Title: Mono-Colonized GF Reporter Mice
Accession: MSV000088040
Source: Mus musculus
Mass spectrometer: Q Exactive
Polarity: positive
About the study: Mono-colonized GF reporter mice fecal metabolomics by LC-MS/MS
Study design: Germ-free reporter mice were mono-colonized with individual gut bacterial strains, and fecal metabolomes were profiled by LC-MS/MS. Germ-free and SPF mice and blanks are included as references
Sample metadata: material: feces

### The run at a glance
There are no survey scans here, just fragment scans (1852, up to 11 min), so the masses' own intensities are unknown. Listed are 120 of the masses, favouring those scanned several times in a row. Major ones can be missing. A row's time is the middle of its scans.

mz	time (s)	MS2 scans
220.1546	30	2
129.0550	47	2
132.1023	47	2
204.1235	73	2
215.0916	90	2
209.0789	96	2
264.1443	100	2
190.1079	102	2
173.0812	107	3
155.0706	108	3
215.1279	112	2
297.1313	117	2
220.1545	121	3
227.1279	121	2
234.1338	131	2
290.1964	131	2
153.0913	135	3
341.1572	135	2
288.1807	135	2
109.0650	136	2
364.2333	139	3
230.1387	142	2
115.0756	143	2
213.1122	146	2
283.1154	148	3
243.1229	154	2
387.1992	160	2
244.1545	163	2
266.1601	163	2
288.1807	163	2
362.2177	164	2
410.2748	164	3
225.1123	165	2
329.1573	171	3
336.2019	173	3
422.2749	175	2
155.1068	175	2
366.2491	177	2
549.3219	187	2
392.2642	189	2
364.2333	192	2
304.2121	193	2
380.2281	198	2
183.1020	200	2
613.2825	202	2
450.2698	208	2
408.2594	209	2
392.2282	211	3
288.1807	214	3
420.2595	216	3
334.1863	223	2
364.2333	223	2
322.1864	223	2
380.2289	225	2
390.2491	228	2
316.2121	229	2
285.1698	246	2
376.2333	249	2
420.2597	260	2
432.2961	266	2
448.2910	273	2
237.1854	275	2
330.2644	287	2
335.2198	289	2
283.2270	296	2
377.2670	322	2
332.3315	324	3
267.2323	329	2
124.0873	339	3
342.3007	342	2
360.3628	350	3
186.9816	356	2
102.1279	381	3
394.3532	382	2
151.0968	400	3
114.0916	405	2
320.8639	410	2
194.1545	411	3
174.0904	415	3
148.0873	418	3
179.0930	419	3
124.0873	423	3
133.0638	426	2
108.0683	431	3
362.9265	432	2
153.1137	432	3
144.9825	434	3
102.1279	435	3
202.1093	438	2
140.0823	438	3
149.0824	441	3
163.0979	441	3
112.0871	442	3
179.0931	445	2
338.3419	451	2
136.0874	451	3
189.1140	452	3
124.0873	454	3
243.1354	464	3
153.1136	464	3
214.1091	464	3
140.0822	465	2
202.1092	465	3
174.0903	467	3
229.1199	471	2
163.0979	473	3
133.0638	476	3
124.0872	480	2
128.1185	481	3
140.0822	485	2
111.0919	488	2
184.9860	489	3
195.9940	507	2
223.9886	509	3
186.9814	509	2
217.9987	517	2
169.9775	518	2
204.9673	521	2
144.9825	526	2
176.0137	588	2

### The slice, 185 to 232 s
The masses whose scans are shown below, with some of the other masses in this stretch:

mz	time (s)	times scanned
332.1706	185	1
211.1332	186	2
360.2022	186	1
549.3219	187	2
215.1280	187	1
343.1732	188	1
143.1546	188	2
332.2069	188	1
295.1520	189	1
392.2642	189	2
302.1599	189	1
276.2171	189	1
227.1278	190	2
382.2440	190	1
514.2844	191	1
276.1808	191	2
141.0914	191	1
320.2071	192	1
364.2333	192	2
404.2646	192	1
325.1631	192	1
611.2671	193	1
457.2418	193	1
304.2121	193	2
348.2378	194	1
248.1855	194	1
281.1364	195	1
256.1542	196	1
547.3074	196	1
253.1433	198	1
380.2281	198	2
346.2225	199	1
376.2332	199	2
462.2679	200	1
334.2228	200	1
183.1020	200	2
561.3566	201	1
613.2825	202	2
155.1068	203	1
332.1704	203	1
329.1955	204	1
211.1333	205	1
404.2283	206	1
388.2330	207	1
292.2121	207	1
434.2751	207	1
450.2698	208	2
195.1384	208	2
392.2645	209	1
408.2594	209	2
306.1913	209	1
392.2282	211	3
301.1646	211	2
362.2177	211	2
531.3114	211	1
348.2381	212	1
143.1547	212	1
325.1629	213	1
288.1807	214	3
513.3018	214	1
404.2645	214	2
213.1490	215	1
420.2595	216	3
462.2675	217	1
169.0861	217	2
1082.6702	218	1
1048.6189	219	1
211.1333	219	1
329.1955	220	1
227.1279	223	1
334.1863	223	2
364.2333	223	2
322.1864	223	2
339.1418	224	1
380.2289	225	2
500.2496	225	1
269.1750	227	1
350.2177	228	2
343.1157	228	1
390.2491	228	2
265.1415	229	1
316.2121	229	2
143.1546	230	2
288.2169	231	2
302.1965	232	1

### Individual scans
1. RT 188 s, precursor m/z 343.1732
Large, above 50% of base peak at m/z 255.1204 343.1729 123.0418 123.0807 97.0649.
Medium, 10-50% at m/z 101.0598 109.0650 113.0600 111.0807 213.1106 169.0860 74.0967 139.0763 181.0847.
Best ion formula, uncertain: C15H28NaO7+. Another ion of the same compound would help confirm this. Estimated probability 0.67.
Fragment ions:
343.1729 precursor
255.1204 C11H20NaO5+
213.1106 C9H18NaO4+
181.0847 C8H14NaO3+
169.0860 C9H13O3+
139.0763 C8H11O2+
123.0418 C5H8NaO2+
113.0600 C6H9O2+
111.0807 C7H11O+
109.0650 C7H9O+
101.0598 C5H9O2+
97.0649 C6H9O+

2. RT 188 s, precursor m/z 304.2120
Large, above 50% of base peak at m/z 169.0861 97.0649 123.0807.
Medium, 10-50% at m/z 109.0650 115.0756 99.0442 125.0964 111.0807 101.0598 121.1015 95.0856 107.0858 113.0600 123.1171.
Best ion formula, uncertain: C15H30NO5+. Another ion of the same compound would help confirm this. Estimated probability 0.82.
Fragment ions:
125.0964 C8H13O+
123.1171 C9H15+
115.0756 C6H11O2+
113.0600 C6H9O2+
111.0807 C7H11O+
109.0650 C7H9O+
107.0858 C8H11+
101.0598 C5H9O2+
99.0442 C5H7O2+
97.0649 C6H9O+
95.0856 C7H11+

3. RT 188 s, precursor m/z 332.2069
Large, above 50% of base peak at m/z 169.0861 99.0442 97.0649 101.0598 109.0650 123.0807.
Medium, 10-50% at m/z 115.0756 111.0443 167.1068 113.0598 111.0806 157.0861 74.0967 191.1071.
Best ion formula, uncertain: C16H30NO6+. This scan alone may not settle the call. Estimated probability 0.81.
Fragment ions:
169.0861 C9H13O3+
167.1068 C10H15O2+
157.0861 C8H13O3+
115.0756 C6H11O2+
113.0598 C6H9O2+
111.0806 C7H11O+
111.0443 C6H7O2+
109.0650 C7H9O+
101.0598 C5H9O2+
99.0442 C5H7O2+
97.0649 C6H9O+

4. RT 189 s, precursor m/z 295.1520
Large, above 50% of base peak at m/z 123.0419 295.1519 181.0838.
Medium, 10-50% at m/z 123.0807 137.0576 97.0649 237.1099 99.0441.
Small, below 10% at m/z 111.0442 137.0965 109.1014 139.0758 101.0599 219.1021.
Ion C14H24NaO5+, likely [M+Na]+ of C14H24O5; structure open. Estimated probability 0.79.
Fragment ions:
295.1519 precursor
237.1099 C11H18NaO4+
181.0838 C8H14NaO3+
139.0758 C8H11O2+
137.0965 C9H13O+
137.0576 C6H10NaO2+
123.0419 C5H8NaO2+
111.0442 C6H7O2+
109.1014 C8H13+
101.0599 C5H9O2+
99.0441 C5H7O2+
97.0649 C6H9O+

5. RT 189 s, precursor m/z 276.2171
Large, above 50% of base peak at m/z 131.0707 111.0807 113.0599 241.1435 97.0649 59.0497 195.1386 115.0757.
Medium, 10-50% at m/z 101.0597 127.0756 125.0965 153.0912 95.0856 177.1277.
Ion C14H30NO4+, likely [M+NH4]+ of C14H26O4; structure open. This scan alone may not settle the call. Estimated probability 0.72.
Fragment ions:
195.1386 C12H19O2+
177.1277 C12H17O+
131.0707 C6H11O3+
127.0756 C7H11O2+
125.0965 C8H13O+
115.0757 C6H11O2+
113.0599 C6H9O2+
111.0807 C7H11O+
101.0597 C5H9O2+
97.0649 C6H9O+
95.0856 C7H11+
59.0497 C3H7O+

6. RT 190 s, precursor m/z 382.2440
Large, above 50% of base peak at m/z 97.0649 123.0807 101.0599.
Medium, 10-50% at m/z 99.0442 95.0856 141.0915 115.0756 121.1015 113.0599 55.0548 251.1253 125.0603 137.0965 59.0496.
Ion C17H36NO8+, likely [M+NH4]+ of C17H32O8; structure open. Estimated probability 0.79.
Fragment ions:
141.0915 C8H13O2+
137.0965 C9H13O+
125.0603 C7H9O2+
115.0756 C6H11O2+
113.0599 C6H9O2+
101.0599 C5H9O2+
99.0442 C5H7O2+
97.0649 C6H9O+
95.0856 C7H11+
59.0496 C3H7O+
55.0548 C4H7+

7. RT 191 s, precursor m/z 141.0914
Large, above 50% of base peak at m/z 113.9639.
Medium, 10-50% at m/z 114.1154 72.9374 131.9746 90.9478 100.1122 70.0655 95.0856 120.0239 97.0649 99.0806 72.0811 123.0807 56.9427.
Precursor loses C2H2O to 99.0806, CH2O2 to 95.0856. By mass alone: 99.0806 C6H11O+, 97.0649 C6H9O+, 95.0856 C7H11+, 72.0811 C4H10N+, 70.0655 C4H8N+. Possible markers: 70.0655 (proline immonium). No formula scored well. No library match.

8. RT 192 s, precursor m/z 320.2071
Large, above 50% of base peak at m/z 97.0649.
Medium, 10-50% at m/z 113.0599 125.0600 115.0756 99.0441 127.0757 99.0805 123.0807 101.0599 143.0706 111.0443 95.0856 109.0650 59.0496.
Ion C15H30NO6+, likely [M+NH4]+ of C15H26O6; structure open. Estimated probability 0.80.
Fragment ions:
143.0706 C7H11O3+
127.0757 C7H11O2+
125.0600 C7H9O2+
115.0756 C6H11O2+
113.0599 C6H9O2+
111.0443 C6H7O2+
109.0650 C7H9O+
101.0599 C5H9O2+
99.0805 C6H11O+
99.0441 C5H7O2+
97.0649 C6H9O+
95.0856 C7H11+
59.0496 C3H7O+

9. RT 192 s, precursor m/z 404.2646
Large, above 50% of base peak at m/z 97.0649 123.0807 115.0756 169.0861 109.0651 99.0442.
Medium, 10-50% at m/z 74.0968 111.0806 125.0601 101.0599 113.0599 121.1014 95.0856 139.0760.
Best ion formula, uncertain: C20H38NO7+. Estimated probability 0.83.
Fragment ions:
169.0861 C9H13O3+
139.0760 C8H11O2+
125.0601 C7H9O2+
115.0756 C6H11O2+
113.0599 C6H9O2+
111.0806 C7H11O+
109.0651 C7H9O+
101.0599 C5H9O2+
99.0442 C5H7O2+
97.0649 C6H9O+
95.0856 C7H11+

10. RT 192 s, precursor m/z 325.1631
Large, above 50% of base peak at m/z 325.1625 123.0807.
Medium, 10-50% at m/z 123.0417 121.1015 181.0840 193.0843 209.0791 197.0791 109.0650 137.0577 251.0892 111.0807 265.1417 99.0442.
Appears at about the same time as scan 8, and the two masses fit one molecule, C15H26O6, as [M+NH4]+ there and [M+Na]+ here. So this ion is probably C15H26NaO6+.
Fragment ions:
325.1625 precursor
265.1417 C13H22NaO4+
251.0892 C11H16NaO5+
209.0791 C9H14NaO4+
197.0791 C8H14NaO4+
193.0843 C9H14NaO3+
181.0840 C8H14NaO3+
137.0577 C6H10NaO2+
123.0417 C5H8NaO2+
111.0807 C7H11O+
109.0650 C7H9O+
99.0442 C5H7O2+

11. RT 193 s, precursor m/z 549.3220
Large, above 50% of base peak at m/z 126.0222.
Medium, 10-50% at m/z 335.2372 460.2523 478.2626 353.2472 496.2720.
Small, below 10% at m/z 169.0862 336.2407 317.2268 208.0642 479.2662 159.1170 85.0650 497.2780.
Best ion formula, uncertain: C26H49N2O8S+. This scan alone may not settle the call. Estimated probability 0.71.
Fragment ions:
496.2720 C26H42NO6S+
478.2626 C26H40NO5S+
460.2523 C26H38NO4S+
317.2268 C16H33N2O2S+
208.0642 C7H14NO4S+
169.0862 C9H13O3+
159.1170 C12H15+
126.0222 C2H8NO3S+
85.0650 C5H9O+
Structure candidates for C26H45NO8S [M+NH4]+, most likely first:
CC(CCC(=O)NCCS(=O)(=O)O)C1CCC2(O)C3C(O)CC4CC(O)CC(O)C4(C)C3CCC12C (0.09)
CC(CCC(=O)NCCS(=O)(=O)O)C1CCC2C3C(O)CC4C(O)C(O)CCC4(C)C3CC(O)C12C (0.05)
CCC12CCC(O)CC1C(O)C(O)C1C3CCC(C(C)CCC(=O)NCCS(=O)(=O)O)C3C(O)CC12 (0.04)
CC(CC(O)C(=O)NCCS(=O)(=O)O)C1CC(O)C2C3C(O)CC4CC(O)CCC4(C)C3CCC12C (0.04)
something else (0.78)

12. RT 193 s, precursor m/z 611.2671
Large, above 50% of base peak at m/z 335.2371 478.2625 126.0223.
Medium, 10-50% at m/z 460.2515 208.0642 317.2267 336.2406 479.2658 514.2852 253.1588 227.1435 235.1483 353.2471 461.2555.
Ion C26H47N2O10S2+, likely [M+NH4]+ of C26H43NO10S2; structure open. Estimated probability 0.83. Likely class: Steroids and steroid derivatives.
Fragment ions:
514.2852 C26H44NO7S+
460.2515 C23H40O7S+•
227.1435 C16H19O+
208.0642 C7H14NO4S+
126.0223 C2H8NO3S+

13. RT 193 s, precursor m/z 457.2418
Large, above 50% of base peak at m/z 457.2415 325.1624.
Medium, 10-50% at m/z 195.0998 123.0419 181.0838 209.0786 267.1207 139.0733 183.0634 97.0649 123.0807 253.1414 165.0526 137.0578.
Ion C21H38NaO9+, likely [M+Na]+ of C21H38O9; structure open. Estimated probability 0.79.
Fragment ions:
457.2415 precursor
325.1624 C15H26NaO6+
267.1207 C12H20NaO5+
253.1414 C12H22NaO4+
209.0786 C9H14NaO4+
195.0998 C9H16NaO3+
183.0634 C7H12NaO4+
181.0838 C8H14NaO3+
165.0526 C7H10NaO3+
139.0733 C6H12NaO2+
137.0578 C6H10NaO2+
123.0419 C5H8NaO2+
97.0649 C6H9O+
Structure candidates for C21H38O9 [M+Na]+, most likely first:
C(COCC(COCCCOCC1CO1)OCCCOCC1CO1)COCC1CO1 (0.13)
something else (0.87)

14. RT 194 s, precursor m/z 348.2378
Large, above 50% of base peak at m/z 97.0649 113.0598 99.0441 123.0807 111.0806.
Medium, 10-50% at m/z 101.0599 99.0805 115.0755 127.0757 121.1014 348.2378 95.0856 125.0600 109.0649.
Ion C17H34NO6+, likely [M+NH4]+ of C17H30O6; structure open. This scan alone may not settle the call. Estimated probability 0.73.
Fragment ions:
348.2378 precursor
127.0757 C7H11O2+
125.0600 C7H9O2+
115.0755 C6H11O2+
113.0598 C6H9O2+
111.0806 C7H11O+
109.0649 C7H9O+
101.0599 C5H9O2+
99.0805 C6H11O+
99.0441 C5H7O2+
97.0649 C6H9O+
95.0856 C7H11+

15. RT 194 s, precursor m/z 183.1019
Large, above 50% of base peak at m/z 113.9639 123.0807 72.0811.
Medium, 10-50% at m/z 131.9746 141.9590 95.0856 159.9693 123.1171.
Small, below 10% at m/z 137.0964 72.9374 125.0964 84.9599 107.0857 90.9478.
Ion C10H15O3+, likely [M+H]+ of C10H14O3; structure open. Much of the strong signal is not assigned to this ion.

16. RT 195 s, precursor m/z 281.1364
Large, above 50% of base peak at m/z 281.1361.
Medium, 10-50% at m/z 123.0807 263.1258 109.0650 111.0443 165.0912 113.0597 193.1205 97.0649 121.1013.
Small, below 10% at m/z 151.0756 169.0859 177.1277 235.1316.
Best ion formula, uncertain: C13H22NaO5+. This scan alone may not settle the call. Estimated probability 0.69.
Fragment ions:
281.1361 precursor
263.1258 C13H20NaO4+
235.1316 C12H20NaO3+
193.1205 C10H18NaO2+
177.1277 C12H17O+
169.0859 C9H13O3+
165.0912 C10H13O2+
151.0756 C9H11O2+
113.0597 C6H9O2+
111.0443 C6H7O2+
109.0650 C7H9O+
97.0649 C6H9O+

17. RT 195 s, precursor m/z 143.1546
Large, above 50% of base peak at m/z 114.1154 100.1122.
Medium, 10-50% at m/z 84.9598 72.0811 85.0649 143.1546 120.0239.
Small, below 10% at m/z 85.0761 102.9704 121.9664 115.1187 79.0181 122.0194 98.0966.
Ion C8H19N2+, likely [M+H]+ of C8H18N2; structure open. Estimated probability 0.74.
Fragment ions:
143.1546 precursor
100.1122 C6H14N+
85.0761 C4H9N2+
72.0811 C4H10N+

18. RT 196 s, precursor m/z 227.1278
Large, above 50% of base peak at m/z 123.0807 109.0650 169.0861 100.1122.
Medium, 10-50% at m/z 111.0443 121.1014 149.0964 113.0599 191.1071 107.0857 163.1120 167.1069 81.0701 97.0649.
Ion C12H19O4+, likely [M+H]+ of C12H18O4; structure open. Estimated probability 0.81.
Fragment ions:
191.1071 C12H15O2+
169.0861 C9H13O3+
167.1069 C10H15O2+
163.1120 C11H15O+
149.0964 C10H13O+
113.0599 C6H9O2+
111.0443 C6H7O2+
109.0650 C7H9O+
107.0857 C8H11+
97.0649 C6H9O+
81.0701 C6H9+

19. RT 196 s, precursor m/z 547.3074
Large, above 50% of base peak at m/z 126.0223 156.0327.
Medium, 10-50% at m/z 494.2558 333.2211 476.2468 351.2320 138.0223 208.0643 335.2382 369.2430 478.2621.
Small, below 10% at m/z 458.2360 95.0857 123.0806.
Best ion formula, uncertain: C26H47N2O8S+. This scan alone may not settle the call. Estimated probability 0.69.
Fragment ions:
476.2468 C26H38NO5S+
458.2360 C26H36NO4S+
208.0643 C7H14NO4S+
156.0327 C3H10NO4S+
138.0223 C3H8NO3S+
126.0223 C2H8NO3S+
95.0857 C7H11+

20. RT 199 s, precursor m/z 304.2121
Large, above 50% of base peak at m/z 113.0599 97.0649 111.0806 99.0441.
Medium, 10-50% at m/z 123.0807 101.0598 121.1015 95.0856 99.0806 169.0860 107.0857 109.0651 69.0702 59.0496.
Ion C15H30NO5+, likely [M+NH4]+ of C15H26O5; structure open. Estimated probability 0.86.
Fragment ions:
113.0599 C6H9O2+
111.0806 C7H11O+
109.0651 C7H9O+
107.0857 C8H11+
101.0598 C5H9O2+
99.0806 C6H11O+
99.0441 C5H7O2+
97.0649 C6H9O+
95.0856 C7H11+
69.0702 C5H9+
59.0496 C3H7O+

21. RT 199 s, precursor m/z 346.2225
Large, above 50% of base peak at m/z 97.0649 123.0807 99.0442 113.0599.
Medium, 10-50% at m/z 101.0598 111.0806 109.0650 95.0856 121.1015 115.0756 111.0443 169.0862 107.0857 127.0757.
Ion C17H32NO6+, likely [M+NH4]+ of C17H28O6; structure open. Estimated probability 0.89.
Fragment ions:
169.0862 C9H13O3+
127.0757 C7H11O2+
115.0756 C6H11O2+
113.0599 C6H9O2+
111.0806 C7H11O+
111.0443 C6H7O2+
109.0650 C7H9O+
107.0857 C8H11+
101.0598 C5H9O2+
99.0442 C5H7O2+
97.0649 C6H9O+
95.0856 C7H11+

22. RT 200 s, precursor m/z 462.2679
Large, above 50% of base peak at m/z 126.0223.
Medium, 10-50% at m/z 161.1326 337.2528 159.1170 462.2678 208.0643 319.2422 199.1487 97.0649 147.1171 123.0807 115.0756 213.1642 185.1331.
Best ion formula, uncertain: C26H40NO4S+. Estimated probability 0.64.
Fragment ions:
462.2678 precursor
337.2528 C24H33O+
319.2422 C24H31+
213.1642 C16H21+
208.0643 C7H14NO4S+
199.1487 C15H19+
185.1331 C14H17+
161.1326 C12H17+
159.1170 C12H15+
147.1171 C11H15+
126.0223 C2H8NO3S+
115.0756 C6H11O2+
97.0649 C6H9O+

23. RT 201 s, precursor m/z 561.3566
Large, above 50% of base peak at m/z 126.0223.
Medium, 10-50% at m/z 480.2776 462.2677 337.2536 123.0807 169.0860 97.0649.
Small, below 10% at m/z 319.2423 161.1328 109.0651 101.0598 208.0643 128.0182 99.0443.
Ion C28H53N2O7S+, likely [M+NH4]+ of C28H49NO7S; structure open. Estimated probability 0.78. Likely class: Steroids and steroid derivatives.
Fragment ions:
480.2776 C26H42NO5S+
462.2677 C26H40NO4S+
337.2536 C16H37N2O3S+
319.2423 C16H35N2O2S+
208.0643 C7H14NO4S+
169.0860 C9H13O3+
161.1328 C12H17+
126.0223 C2H8NO3S+
109.0651 C7H9O+
101.0598 C5H9O2+
99.0443 C5H7O2+
97.0649 C6H9O+

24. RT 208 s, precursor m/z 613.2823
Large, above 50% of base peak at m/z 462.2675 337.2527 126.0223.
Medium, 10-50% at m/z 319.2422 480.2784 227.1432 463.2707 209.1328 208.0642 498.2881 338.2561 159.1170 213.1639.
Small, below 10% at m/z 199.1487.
Tentatively 3-Sulfocholyltaurine, CC(CCC(=O)NCCS(=O)(=O)O)C1CCC2C3C(O)CC4CC(OS(=O)(=O)O)CCC4(C)C3CC(O)C12C or a related isomer (C26H45NO10S2, [M+NH4]+). Estimated probability 0.52. Likely class: Steroids and steroid derivatives.
Fragment ions:
227.1432 C16H19O+
213.1639 C16H21+
208.0642 C7H14NO4S+
199.1487 C15H19+
159.1170 C12H15+
126.0223 C2H8NO3S+
Structure candidates for C26H45NO10S2 [M+NH4]+, most likely first:
3-Sulfocholyltaurine, CC(CCC(=O)NCCS(=O)(=O)O)C1CCC2C3C(O)CC4CC(OS(=O)(=O)O)CCC4(C)C3CC(O)C12C (0.26)
CC(CCC(=O)NCCS(=O)(=O)O)C1CCC2C3C(OS(=O)(=O)O)CC4CC(O)CCC4(C)C3CC(O)C12C (0.16)
something else (0.58)

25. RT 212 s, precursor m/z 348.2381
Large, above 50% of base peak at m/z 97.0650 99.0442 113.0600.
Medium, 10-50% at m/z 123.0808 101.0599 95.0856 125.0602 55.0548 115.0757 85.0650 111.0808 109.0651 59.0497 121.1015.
Best ion formula, uncertain: C17H34NO6+. Another ion of the same compound would help confirm this. Estimated probability 0.81.
Fragment ions:
125.0602 C7H9O2+
115.0757 C6H11O2+
113.0600 C6H9O2+
111.0808 C7H11O+
109.0651 C7H9O+
101.0599 C5H9O2+
99.0442 C5H7O2+
97.0650 C6H9O+
95.0856 C7H11+
85.0650 C5H9O+
59.0497 C3H7O+
55.0548 C4H7+

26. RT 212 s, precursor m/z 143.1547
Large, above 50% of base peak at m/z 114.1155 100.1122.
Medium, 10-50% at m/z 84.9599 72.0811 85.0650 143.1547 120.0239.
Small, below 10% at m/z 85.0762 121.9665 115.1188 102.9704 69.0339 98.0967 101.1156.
Ion C8H19N2+, likely [M+H]+ of C8H18N2; structure open. Estimated probability 0.73.
Fragment ions:
143.1547 precursor
100.1122 C6H14N+
98.0967 C6H12N+
85.0762 C4H9N2+
72.0811 C4H10N+

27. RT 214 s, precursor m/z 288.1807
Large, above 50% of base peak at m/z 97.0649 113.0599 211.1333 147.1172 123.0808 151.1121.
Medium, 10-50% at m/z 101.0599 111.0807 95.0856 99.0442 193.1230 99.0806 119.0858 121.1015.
Ion C14H26NO5+, likely [M+NH4]+ of C14H22O5; structure open. This scan alone may not settle the call. Estimated probability 0.81.
Fragment ions:
211.1333 C12H19O3+
193.1230 C12H17O2+
151.1121 C10H15O+
147.1172 C11H15+
119.0858 C9H11+
113.0599 C6H9O2+
111.0807 C7H11O+
101.0599 C5H9O2+
99.0806 C6H11O+
99.0442 C5H7O2+
97.0649 C6H9O+
95.0856 C7H11+

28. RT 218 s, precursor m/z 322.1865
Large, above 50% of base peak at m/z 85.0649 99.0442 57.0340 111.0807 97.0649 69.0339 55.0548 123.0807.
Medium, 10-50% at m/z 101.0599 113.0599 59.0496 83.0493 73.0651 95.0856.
Ion C14H28NO7+, likely [M+NH4]+ of C14H24O7; structure open. Estimated probability 0.86.
Fragment ions:
113.0599 C6H9O2+
111.0807 C7H11O+
101.0599 C5H9O2+
99.0442 C5H7O2+
97.0649 C6H9O+
95.0856 C7H11+
85.0649 C5H9O+
83.0493 C5H7O+
73.0651 C4H9O+
69.0339 C4H5O+
59.0496 C3H7O+
57.0340 C3H5O+
55.0548 C4H7+

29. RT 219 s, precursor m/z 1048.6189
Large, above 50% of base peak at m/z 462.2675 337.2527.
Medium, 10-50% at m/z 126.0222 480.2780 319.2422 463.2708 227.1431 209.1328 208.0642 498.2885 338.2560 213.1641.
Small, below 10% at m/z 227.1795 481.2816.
Likely Taurocholic acid, CC(CCC(=O)NCCS(=O)(=O)O)C1CCC2C3C(O)CC4CC(O)CCC4(C)C3CC(O)C12C or a close isomer (C26H45NO7S, [2M+NH4]+). Estimated probability 0.75. Likely class: Steroids and steroid derivatives. Another ion of the same compound would help confirm this.
Fragment ions:
227.1795 C17H23+
227.1431 C16H19O+
213.1641 C16H21+
208.0642 C7H14NO4S+
126.0222 C2H8NO3S+

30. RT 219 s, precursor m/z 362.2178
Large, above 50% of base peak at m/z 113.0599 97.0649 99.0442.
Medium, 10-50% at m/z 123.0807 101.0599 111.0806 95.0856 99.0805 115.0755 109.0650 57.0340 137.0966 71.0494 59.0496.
Ion C17H32NO7+, likely [M+NH4]+ of C17H28O7; structure open. Estimated probability 0.87.
Fragment ions:
137.0966 C9H13O+
115.0755 C6H11O2+
113.0599 C6H9O2+
111.0806 C7H11O+
109.0650 C7H9O+
101.0599 C5H9O2+
99.0805 C6H11O+
99.0442 C5H7O2+
97.0649 C6H9O+
95.0856 C7H11+
71.0494 C4H7O+
59.0496 C3H7O+
57.0340 C3H5O+

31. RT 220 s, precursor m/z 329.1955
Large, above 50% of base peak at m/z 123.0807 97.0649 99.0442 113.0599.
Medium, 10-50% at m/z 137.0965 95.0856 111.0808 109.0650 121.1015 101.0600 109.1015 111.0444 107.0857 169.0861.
Best ion formula, uncertain: C17H29O6+. Another ion of the same compound would help confirm this. Estimated probability 0.75.
Fragment ions:
169.0861 C9H13O3+
137.0965 C9H13O+
113.0599 C6H9O2+
111.0808 C7H11O+
111.0444 C6H7O2+
109.1015 C8H13+
109.0650 C7H9O+
107.0857 C8H11+
101.0600 C5H9O2+
99.0442 C5H7O2+
97.0649 C6H9O+
95.0856 C7H11+

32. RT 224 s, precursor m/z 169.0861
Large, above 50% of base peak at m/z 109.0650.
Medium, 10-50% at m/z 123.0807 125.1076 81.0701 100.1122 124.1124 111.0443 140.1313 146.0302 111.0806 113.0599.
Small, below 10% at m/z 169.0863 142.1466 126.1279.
Ion C9H13O3+, likely [M+H]+ of C9H12O3; structure open. Estimated probability 0.79.
Fragment ions:
169.0863 precursor
113.0599 C6H9O2+
111.0806 C7H11O+
111.0443 C6H7O2+
109.0650 C7H9O+
81.0701 C6H9+
Structure candidates for C9H12O3 [M+H]+, most likely first:
3-methyl-2-(3-oxobutyl)-2H-furan-5-one, CC(=O)CCC1OC(=O)C=C1C (0.08)
3,5-dimethyl-5-(2-oxopropyl)furan-2-one, CC(=O)CC1(C)C=C(C)C(=O)O1 (0.05)
CC(=O)CCC1=C(C)COC1=O (in silico) (0.04)
something else (0.83)

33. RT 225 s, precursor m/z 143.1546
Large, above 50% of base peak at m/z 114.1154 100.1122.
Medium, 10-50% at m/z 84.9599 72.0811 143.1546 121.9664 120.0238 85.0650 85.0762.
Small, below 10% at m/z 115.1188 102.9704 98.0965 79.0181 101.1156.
Ion C8H19N2+, likely [M+H]+ of C8H18N2; structure open. Estimated probability 0.74.
Fragment ions:
143.1546 precursor
100.1122 C6H14N+
98.0965 C6H12N+
85.0762 C4H9N2+
72.0811 C4H10N+

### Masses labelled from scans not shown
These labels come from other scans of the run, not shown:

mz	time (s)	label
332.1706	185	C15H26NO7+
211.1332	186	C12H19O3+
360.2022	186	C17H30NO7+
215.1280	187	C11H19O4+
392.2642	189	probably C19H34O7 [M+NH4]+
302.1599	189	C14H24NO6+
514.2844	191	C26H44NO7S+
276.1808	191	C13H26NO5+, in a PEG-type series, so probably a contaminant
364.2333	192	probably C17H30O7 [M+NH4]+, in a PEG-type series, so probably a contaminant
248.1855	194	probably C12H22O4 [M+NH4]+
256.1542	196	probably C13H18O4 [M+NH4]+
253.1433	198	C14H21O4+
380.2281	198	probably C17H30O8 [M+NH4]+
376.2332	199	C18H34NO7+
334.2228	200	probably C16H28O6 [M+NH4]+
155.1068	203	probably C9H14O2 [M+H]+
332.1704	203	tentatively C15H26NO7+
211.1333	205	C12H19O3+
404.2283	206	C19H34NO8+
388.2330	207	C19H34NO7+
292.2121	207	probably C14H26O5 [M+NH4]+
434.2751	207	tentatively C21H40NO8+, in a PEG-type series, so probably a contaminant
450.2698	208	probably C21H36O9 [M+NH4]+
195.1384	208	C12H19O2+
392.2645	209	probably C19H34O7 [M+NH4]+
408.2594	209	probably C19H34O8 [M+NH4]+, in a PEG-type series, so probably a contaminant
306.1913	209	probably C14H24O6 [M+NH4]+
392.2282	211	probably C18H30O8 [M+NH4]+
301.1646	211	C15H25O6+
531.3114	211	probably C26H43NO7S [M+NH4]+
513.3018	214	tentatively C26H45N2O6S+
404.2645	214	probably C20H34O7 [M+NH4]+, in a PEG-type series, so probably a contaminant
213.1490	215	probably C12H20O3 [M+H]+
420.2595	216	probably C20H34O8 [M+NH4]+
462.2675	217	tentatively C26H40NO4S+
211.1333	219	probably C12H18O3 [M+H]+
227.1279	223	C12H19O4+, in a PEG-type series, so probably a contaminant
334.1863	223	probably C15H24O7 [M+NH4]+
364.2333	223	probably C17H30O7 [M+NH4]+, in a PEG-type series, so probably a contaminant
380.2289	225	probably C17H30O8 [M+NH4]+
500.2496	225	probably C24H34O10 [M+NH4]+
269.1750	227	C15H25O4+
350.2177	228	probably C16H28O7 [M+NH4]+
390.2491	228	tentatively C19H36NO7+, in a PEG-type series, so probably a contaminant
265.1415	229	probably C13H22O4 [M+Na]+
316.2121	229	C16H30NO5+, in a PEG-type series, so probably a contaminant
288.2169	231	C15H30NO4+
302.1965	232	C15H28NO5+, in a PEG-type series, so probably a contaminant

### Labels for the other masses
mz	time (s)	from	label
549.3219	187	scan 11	tentatively C26H49N2O8S+
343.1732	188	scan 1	tentatively C15H28NaO7+
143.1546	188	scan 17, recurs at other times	probably C8H18N2 [M+H]+ (perhaps background, or a peak's tail)
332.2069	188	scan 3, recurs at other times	tentatively C16H30NO6+ (perhaps background, or a peak's tail)
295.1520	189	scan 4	probably C14H24O5 [M+Na]+
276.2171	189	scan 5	probably C14H26O4 [M+NH4]+
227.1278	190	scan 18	probably C12H18O4 [M+H]+, in a PEG-type series, so probably a contaminant
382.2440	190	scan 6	probably C17H32O8 [M+NH4]+
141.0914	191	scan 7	no label
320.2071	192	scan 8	probably C15H26O6 [M+NH4]+, in a PEG-type series, so probably a contaminant
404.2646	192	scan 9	tentatively C20H38NO7+, in a PEG-type series, so probably a contaminant
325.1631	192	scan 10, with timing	probably [M+Na]+ of the molecule that gives 320.2071 (C15H26O6), in a PEG-type series, so probably a contaminant
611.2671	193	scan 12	probably C26H43NO10S2 [M+NH4]+
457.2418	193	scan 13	probably C21H38O9 [M+Na]+
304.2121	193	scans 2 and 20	probably C15H26O5 [M+NH4]+
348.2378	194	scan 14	probably C17H30O6 [M+NH4]+
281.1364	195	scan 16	tentatively C13H22NaO5+
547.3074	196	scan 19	tentatively C26H47N2O8S+
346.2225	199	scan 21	probably C17H28O6 [M+NH4]+, in a PEG-type series, so probably a contaminant
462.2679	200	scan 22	tentatively C26H40NO4S+
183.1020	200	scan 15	probably C10H14O3 [M+H]+ (the spectrum may be mixed), in a PEG-type series, so probably a contaminant
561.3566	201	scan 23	probably C28H49NO7S [M+NH4]+
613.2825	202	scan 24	tentatively 3-Sulfocholyltaurine or an isomer, C26H45NO10S2 [M+NH4]+
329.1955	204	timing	probably [M+H]+ of the molecule that gives 346.2225 (C17H28O6), in a PEG-type series, so probably a contaminant
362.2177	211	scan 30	probably C17H28O7 [M+NH4]+
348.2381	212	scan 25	tentatively C17H34NO6+
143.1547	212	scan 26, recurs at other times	probably C8H18N2 [M+H]+ (perhaps background, or a peak's tail)
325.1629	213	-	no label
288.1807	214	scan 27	probably C14H22O5 [M+NH4]+
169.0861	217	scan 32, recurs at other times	probably C9H12O3 [M+H]+ (perhaps background, or a peak's tail)
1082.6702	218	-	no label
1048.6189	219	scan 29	likely Taurocholic acid or an isomer, C26H45NO7S [2M+NH4]+
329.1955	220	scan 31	tentatively C17H29O6+
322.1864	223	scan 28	probably C14H24O7 [M+NH4]+
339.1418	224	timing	probably [M+Na]+ of the molecule that gives 334.1863 (C15H24O7)
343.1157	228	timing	probably [M+K]+ of the molecule that gives 322.1864 (C14H24O7)
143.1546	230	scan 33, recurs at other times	probably C8H18N2 [M+H]+ (perhaps background, or a peak's tail)

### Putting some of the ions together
- At 192 s, 2 masses probably come from one molecule, C15H26O6, in a PEG-type series, so probably a contaminant: 320.2071 [M+NH4]+ and 325.1631 [M+Na]+.
- At 199 s, 2 masses probably come from one molecule, C17H28O6, in a PEG-type series, so probably a contaminant: 346.2225 [M+NH4]+ and 329.1955 [M+H]+.
- At 223 s, 2 masses probably come from one molecule, C15H24O7: 334.1863 [M+NH4]+ and 339.1418 [M+Na]+.
- At 223 s, 2 masses probably come from one molecule, C14H24O7: 322.1864 [M+NH4]+ and 343.1157 [M+K]+.